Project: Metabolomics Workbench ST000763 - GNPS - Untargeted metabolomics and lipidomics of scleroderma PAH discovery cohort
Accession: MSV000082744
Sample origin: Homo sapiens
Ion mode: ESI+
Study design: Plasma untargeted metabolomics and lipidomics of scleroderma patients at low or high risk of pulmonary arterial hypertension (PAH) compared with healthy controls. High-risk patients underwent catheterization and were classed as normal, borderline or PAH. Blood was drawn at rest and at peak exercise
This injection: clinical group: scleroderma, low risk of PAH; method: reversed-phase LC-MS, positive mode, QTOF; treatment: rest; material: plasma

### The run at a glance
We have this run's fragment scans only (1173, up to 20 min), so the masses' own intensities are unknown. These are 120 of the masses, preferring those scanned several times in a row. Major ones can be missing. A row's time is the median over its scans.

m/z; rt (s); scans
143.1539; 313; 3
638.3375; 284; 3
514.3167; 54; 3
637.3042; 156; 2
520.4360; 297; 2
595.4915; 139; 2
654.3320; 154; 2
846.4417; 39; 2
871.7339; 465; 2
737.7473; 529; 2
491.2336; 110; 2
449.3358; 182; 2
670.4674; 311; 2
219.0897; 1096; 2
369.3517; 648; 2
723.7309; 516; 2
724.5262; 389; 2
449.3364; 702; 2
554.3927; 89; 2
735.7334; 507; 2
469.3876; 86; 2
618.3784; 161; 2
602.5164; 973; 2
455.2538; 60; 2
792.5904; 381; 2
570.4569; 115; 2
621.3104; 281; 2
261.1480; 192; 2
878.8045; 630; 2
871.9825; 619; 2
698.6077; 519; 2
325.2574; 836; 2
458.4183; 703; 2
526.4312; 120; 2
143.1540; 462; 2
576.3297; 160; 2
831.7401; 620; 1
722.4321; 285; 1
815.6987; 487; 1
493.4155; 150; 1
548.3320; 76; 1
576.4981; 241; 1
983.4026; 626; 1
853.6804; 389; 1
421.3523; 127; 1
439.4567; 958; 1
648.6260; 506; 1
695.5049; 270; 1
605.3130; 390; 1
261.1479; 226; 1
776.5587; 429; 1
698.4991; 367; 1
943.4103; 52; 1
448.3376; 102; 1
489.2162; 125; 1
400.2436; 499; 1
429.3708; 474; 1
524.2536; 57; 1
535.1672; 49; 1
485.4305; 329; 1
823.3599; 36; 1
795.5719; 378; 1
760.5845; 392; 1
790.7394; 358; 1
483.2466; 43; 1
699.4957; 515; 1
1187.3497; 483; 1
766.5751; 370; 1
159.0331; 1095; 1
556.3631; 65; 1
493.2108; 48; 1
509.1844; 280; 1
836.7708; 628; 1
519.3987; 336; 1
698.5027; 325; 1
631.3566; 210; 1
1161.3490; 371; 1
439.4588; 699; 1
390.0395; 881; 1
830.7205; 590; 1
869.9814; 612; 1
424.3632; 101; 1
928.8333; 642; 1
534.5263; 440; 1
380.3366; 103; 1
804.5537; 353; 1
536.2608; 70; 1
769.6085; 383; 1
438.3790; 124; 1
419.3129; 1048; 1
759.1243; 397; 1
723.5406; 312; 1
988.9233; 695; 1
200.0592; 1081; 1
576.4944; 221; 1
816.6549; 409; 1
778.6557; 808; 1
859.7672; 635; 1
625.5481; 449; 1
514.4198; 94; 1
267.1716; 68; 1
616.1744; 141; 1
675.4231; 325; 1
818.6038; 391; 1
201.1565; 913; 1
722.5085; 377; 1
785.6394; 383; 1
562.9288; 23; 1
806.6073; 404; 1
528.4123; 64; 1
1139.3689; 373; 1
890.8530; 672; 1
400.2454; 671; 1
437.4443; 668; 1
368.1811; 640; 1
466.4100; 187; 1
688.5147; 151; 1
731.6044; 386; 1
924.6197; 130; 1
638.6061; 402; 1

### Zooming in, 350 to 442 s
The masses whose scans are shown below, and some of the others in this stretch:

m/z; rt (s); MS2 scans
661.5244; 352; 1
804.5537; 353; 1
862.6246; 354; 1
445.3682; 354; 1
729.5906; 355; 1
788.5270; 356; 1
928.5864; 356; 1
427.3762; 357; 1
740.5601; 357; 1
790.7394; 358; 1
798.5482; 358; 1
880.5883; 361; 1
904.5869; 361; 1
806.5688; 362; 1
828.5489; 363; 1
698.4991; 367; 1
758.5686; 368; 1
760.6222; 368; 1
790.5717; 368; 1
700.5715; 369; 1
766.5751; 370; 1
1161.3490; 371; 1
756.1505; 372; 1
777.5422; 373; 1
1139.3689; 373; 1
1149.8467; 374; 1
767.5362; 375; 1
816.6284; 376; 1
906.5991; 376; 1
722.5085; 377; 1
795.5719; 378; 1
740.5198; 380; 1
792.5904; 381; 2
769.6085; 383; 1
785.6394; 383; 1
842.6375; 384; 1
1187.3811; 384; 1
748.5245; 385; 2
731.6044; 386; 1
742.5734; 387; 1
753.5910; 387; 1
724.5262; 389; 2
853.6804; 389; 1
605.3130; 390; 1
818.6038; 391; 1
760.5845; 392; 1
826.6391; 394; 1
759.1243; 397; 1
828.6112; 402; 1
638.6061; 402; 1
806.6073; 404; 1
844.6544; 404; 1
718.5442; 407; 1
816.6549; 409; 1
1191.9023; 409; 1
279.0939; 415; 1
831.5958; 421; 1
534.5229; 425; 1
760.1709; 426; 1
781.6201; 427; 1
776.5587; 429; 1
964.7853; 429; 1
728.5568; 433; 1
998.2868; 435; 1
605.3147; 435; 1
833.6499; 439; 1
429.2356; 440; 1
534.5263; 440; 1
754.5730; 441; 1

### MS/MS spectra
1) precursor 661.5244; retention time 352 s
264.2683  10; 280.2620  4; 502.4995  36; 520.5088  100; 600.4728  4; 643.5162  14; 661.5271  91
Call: Probably PE-Cer 34:1;O2, C36H73N2O6P, as [M+H]+. (p = 0.73).
Peaks: 661.5271 = C36H74N2O6P+ (precursor); 643.5162 = C36H72N2O5P+ (loss of H2O); 600.4728 = C34H67NO5P+ (loss of C2H7NO); 520.5088 = C34H66NO2+ (loss of C2H8NO4P); 502.4995 = C34H64NO+; 280.2620 = C18H34NO+; 264.2683 = C18H34N+

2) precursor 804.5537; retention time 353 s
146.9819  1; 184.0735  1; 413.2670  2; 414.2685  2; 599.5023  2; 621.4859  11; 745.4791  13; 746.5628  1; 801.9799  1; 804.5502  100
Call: Likely formula C44H80NO8P ([M+Na]+, ion C44H80NNaO8P+). (p = 0.73).
Peaks: 804.5502 = C44H80NNaO8P+ (precursor); 745.4791 = C41H71NaO8P+ (loss of C3H9N); 146.9819 = C2H5NaO4P+

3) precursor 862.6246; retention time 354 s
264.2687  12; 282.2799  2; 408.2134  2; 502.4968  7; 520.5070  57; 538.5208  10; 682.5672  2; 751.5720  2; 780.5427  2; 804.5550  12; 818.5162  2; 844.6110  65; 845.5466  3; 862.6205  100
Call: A weak lead: Hex2Cer 34:1;O2, C46H87NO13, [M+H]+. (p = 0.66).
Peaks: 862.6205 = C46H88NO13+ (precursor); 844.6110 = C46H86NO12+ (loss of H2O); 804.5550 = C43H80O13+•; 538.5208 = C34H68NO3+; 520.5070 = C34H66NO2+; 502.4968 = C34H64NO+; 264.2687 = C18H34N+

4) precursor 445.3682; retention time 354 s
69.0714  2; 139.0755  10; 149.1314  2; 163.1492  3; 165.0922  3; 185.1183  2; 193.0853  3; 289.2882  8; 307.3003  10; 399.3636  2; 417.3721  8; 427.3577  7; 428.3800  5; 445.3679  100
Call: Ion formula C29H49O3+; adduct and structure open. (p = 0.98).
Peaks: 445.3679 = C29H49O3+ (precursor); 427.3577 = C29H47O2+ (loss of H2O); 417.3721 = C28H49O2+ (loss of CO); 399.3636 = C28H47O+ (loss of CH2O2); 307.3003 = C21H39O+ (loss of C8H10O2); 289.2882 = C21H37+ (loss of C8H12O3); 193.0853 = C11H13O3+; 185.1183 = C10H17O3+; 165.0922 = C10H13O2+; 163.1492 = C12H19+; 139.0755 = C8H11O2+

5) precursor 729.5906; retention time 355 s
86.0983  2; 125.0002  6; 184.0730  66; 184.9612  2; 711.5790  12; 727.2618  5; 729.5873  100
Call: Fragments are those of a sphingomyelin. Mass fits SM 36:2;O2, C41H81N2O6P, as [M+H]+.
Peaks: 729.5873 = C41H82N2O6P+ (precursor); 711.5790 = C41H80N2O5P+ (loss of H2O); 184.0730 = C5H15NO4P+; 125.0002 = C2H6O4P+

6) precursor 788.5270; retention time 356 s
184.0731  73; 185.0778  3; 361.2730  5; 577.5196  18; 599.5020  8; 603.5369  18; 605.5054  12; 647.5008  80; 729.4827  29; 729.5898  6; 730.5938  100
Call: Ion formula probably C45H75NO8P+.

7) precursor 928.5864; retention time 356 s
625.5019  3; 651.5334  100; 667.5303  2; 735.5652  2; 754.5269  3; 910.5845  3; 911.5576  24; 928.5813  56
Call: Formula only (level 4): ion C49H87NO13P+; adduct uncertain.

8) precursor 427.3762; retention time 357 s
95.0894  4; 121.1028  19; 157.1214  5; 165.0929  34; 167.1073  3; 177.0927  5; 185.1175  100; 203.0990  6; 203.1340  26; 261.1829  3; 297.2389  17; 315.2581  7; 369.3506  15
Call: Likely formula C26H50O4 ([M+H]+, ion C26H51O4+).

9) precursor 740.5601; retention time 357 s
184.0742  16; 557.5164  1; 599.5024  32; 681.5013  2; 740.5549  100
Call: ether phosphatidylcholine; PC O-34:4; C42H78NO7P; [M+H]+.
Peaks: 740.5549 = C42H79NO7P+ (precursor); 599.5024 = C39H67O4+; 184.0742 = C5H15NO4P+

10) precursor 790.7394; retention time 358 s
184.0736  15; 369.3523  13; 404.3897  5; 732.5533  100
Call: Ion formula probably C54H96NO2+. Some main peaks are unassigned, so the spectrum may be mixed.

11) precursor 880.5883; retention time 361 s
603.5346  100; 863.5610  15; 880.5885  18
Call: Likely formula C45H83O13P ([M+NH4]+, ion C45H87NO13P+). (p = 1.00). Class: Glycerophospholipids.
Peaks: 880.5885 = C45H87NO13P+ (precursor); 863.5610 = C45H84O13P+ (loss of NH3); 603.5346 = C39H71O4+

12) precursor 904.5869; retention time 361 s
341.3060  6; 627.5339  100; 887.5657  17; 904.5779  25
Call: Likely formula C47H83O13P ([M+NH4]+, ion C47H87NO13P+). (p = 0.99). Class: Glycerophospholipids.
Peaks: 887.5657 = C47H84O13P+ (loss of NH3); 627.5339 = C41H71O4+; 341.3060 = C21H41O3+

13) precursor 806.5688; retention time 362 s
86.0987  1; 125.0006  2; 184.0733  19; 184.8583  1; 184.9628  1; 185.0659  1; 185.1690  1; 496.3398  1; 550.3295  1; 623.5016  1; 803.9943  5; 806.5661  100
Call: phosphatidylcholine; PC 38:6; C46H80NO8P; [M+H]+.
Peaks: 806.5661 = C46H81NO8P+ (precursor); 184.0733 = C5H15NO4P+; 125.0006 = C2H6O4P+

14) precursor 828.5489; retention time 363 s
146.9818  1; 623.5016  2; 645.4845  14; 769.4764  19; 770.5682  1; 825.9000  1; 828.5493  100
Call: Appears at about the same time as scan 13, and the two masses fit one molecule, C46H80NO8P, as [M+H]+ there and [M+Na]+ here. So this ion is probably C46H80NNaO8P+.
Peaks: 828.5493 = C46H80NNaO8P+ (precursor); 769.4764 = C43H71NaO8P+ (loss of C3H9N)

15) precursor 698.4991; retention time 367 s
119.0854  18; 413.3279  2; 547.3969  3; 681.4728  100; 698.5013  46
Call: Ion formula probably C42H68NO7+. (p = 0.58).
Ranked candidates for C42H64O7 [M+NH4]+: CCCCCCCCCCCCCCCCCC(=O)OCC(O)C1OC(c2ccc(C)c(C)c2)OC2COC(c3ccc(C)c(C)c3)OC21: 0.14; something else: 0.86
Peaks: 698.5013 = C42H68NO7+ (precursor); 681.4728 = C42H65O7+ (loss of NH3); 119.0854 = C9H11+

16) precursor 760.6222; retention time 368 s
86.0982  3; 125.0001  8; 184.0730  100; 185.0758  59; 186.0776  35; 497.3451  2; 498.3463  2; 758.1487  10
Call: ether phosphatidylcholine; PC O-35:1; C43H86NO7P; [M+H]+. Sum composition; the individual chains are not resolved.
Peaks: 186.0776 = C8H12NO4+; 184.0730 = C5H15NO4P+; 125.0001 = C2H6O4P+

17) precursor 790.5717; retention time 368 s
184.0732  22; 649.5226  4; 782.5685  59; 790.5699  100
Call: Ion formula probably C46H81NO7P+.

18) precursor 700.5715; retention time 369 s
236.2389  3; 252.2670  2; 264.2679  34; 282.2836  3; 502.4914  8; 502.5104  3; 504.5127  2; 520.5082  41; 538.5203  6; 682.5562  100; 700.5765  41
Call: Lipid: HexCer 18:1;O2/16:0 (C40H77NO8, [M+H]+).
Peaks: 700.5765 = C40H78NO8+ (precursor); 538.5203 = C34H68NO3+ (loss of C6H10O5); 520.5082 = C34H66NO2+ (loss of C6H12O6); 264.2679 = C18H34N+

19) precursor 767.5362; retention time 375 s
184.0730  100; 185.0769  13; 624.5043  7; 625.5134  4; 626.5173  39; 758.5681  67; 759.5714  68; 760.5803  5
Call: Ion formula probably C43H77NO8P+. The selected precursor is its M+1 isotope peak.

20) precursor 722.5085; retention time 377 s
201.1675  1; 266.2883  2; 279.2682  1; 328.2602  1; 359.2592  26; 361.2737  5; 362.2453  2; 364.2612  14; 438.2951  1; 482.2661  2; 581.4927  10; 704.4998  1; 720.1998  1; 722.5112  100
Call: Likely formula C41H72NO7P ([M+H]+, ion C41H73NO7P+). (p = 0.99). Class: Glycerophospholipids.
Peaks: 722.5112 = C41H73NO7P+ (precursor); 704.4998 = C41H71NO6P+ (loss of H2O); 482.2661 = C25H41NO6P+; 364.2612 = C18H39NO4P+; 362.2453 = C18H37NO4P+; 361.2737 = C23H37O3+; 359.2592 = C23H35O3+; 279.2682 = C19H35O+

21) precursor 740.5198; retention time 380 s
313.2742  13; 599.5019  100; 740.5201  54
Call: Ion formula C41H75NO8P+; adduct and structure open. (p = 1.00). Class: Glycerophospholipids.
Peaks: 740.5201 = C41H75NO8P+ (precursor); 599.5019 = C39H67O4+ (loss of C2H8NO4P); 313.2742 = C19H37O3+

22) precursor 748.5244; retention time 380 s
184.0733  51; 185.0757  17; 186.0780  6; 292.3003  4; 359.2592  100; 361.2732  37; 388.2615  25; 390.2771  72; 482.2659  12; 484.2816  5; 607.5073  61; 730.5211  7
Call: Ion formula C43H75NO7P+; adduct and structure open. (p = 1.00). Class: Glycerophospholipids.
Peaks: 730.5211 = C43H73NO6P+ (loss of H2O); 484.2816 = C25H43NO6P+; 482.2659 = C25H41NO6P+; 361.2732 = C23H37O3+; 359.2592 = C23H35O3+; 184.0733 = C5H15NO4P+

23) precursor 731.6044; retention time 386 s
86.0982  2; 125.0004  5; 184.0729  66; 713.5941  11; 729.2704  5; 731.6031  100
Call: SM 36:1;O2, C41H83N2O6P, [M+H]+; sphingomyelin by its class-specific fragments.
Peaks: 731.6031 = C41H84N2O6P+ (precursor); 713.5941 = C41H82N2O5P+ (loss of H2O); 184.0729 = C5H15NO4P+; 125.0004 = C2H6O4P+

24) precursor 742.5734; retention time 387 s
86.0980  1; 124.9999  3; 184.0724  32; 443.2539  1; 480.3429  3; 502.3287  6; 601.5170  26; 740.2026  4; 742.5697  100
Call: [M+H]+ of PC O-34:3, C42H80NO7P (rule-based lipid annotation). Only the total of carbons and double bonds is known.
Peaks: 742.5697 = C42H81NO7P+ (precursor); 601.5170 = C39H69O4+; 502.3287 = C26H49NO6P+; 480.3429 = C24H51NO6P+; 184.0724 = C5H15NO4P+; 124.9999 = C2H6O4P+

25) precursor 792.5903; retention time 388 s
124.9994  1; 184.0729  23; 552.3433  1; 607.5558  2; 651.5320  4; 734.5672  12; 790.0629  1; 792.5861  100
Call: Lipid: PC O-38:6 (C46H82NO7P, [M+H]+).
Peaks: 792.5861 = C46H83NO7P+ (precursor); 734.5672 = C44H79O6P+•; 184.0729 = C5H15NO4P+

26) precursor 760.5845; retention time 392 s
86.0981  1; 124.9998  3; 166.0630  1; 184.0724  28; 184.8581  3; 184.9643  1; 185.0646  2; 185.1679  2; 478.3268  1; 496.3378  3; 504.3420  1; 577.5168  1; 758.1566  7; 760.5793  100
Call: Level 3: PC 34:1 | C42H82NO8P | [M+H]+.
Peaks: 760.5793 = C42H83NO8P+ (precursor); 496.3378 = C24H51NO7P+; 184.0724 = C5H15NO4P+; 124.9998 = C2H6O4P+

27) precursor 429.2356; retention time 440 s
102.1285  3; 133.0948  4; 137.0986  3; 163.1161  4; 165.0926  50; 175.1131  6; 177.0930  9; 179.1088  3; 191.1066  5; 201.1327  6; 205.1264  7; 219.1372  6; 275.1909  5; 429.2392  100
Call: Fragments with one fitting formula: 165.0926 C10H13O2+, 102.1285 C6H16N+.

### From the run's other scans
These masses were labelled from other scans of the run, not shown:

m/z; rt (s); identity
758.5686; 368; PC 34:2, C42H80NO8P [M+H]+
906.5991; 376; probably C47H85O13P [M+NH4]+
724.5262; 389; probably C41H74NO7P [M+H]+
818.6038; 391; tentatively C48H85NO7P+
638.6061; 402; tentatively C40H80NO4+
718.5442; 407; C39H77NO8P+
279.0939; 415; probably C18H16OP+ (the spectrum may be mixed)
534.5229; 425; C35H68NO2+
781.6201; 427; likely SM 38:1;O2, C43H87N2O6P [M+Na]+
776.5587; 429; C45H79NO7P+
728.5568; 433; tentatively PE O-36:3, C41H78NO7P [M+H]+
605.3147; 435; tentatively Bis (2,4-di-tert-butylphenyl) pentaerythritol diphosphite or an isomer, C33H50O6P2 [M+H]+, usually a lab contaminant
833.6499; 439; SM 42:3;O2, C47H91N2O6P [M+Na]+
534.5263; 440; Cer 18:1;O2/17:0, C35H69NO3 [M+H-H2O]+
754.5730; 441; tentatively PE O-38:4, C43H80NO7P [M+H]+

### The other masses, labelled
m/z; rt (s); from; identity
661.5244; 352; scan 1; likely PE-Cer 34:1;O2, C36H73N2O6P [M+H]+
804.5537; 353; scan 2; probably C44H80NO8P [M+Na]+
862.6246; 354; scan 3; tentatively Hex2Cer 34:1;O2, C46H87NO13 [M+H]+
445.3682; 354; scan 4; C29H49O3+
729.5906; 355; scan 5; SM 36:2;O2, C41H81N2O6P [M+H]+
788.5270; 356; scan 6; tentatively C45H75NO8P+
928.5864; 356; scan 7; C49H87NO13P+
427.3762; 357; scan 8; probably C26H50O4 [M+H]+
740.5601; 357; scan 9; PC O-34:4, C42H78NO7P [M+H]+
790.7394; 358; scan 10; tentatively C54H96NO2+ (the spectrum may be mixed)
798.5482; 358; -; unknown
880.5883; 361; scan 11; probably C45H83O13P [M+NH4]+
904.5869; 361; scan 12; probably C47H83O13P [M+NH4]+
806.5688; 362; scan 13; PC 38:6, C46H80NO8P [M+H]+
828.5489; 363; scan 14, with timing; probably [M+Na]+ of the molecule that gives 806.5688 (PC 38:6)
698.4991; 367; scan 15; tentatively C42H68NO7+
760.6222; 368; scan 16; PC O-35:1, C43H86NO7P [M+H]+
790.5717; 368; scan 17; tentatively C46H81NO7P+
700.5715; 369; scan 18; HexCer 18:1;O2/16:0, C40H77NO8 [M+H]+
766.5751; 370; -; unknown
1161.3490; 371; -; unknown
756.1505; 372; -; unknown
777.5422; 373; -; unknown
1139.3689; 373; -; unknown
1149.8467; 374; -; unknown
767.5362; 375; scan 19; perhaps an isotope peak of C43H77NO8P+
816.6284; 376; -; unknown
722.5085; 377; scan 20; probably C41H72NO7P [M+H]+
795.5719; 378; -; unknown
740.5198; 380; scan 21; C41H75NO8P+
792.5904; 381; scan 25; PC O-38:6, C46H82NO7P [M+H]+
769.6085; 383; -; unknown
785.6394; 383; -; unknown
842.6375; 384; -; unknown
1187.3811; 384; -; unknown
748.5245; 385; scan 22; C43H75NO7P+
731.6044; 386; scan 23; SM 36:1;O2, C41H83N2O6P [M+H]+
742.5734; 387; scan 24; PC O-34:3, C42H80NO7P [M+H]+
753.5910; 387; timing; probably [M+Na]+ of the molecule that gives 731.6044 (SM 36:1;O2)
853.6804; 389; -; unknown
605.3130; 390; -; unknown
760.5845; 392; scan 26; PC 34:1, C42H82NO8P [M+H]+
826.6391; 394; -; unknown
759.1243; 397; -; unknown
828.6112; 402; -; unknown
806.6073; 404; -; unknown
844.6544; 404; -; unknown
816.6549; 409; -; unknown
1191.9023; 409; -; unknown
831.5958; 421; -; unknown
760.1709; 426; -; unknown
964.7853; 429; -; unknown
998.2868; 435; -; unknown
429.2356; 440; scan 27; unknown

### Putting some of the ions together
- At 362 s, 2 masses probably come from one molecule, PC 38:6 (C46H80NO8P): 806.5688 [M+H]+ and 828.5489 [M+Na]+.
- At 386 s, 2 masses probably come from one molecule, SM 36:1;O2 (C41H83N2O6P): 731.6044 [M+H]+ and 753.5910 [M+Na]+.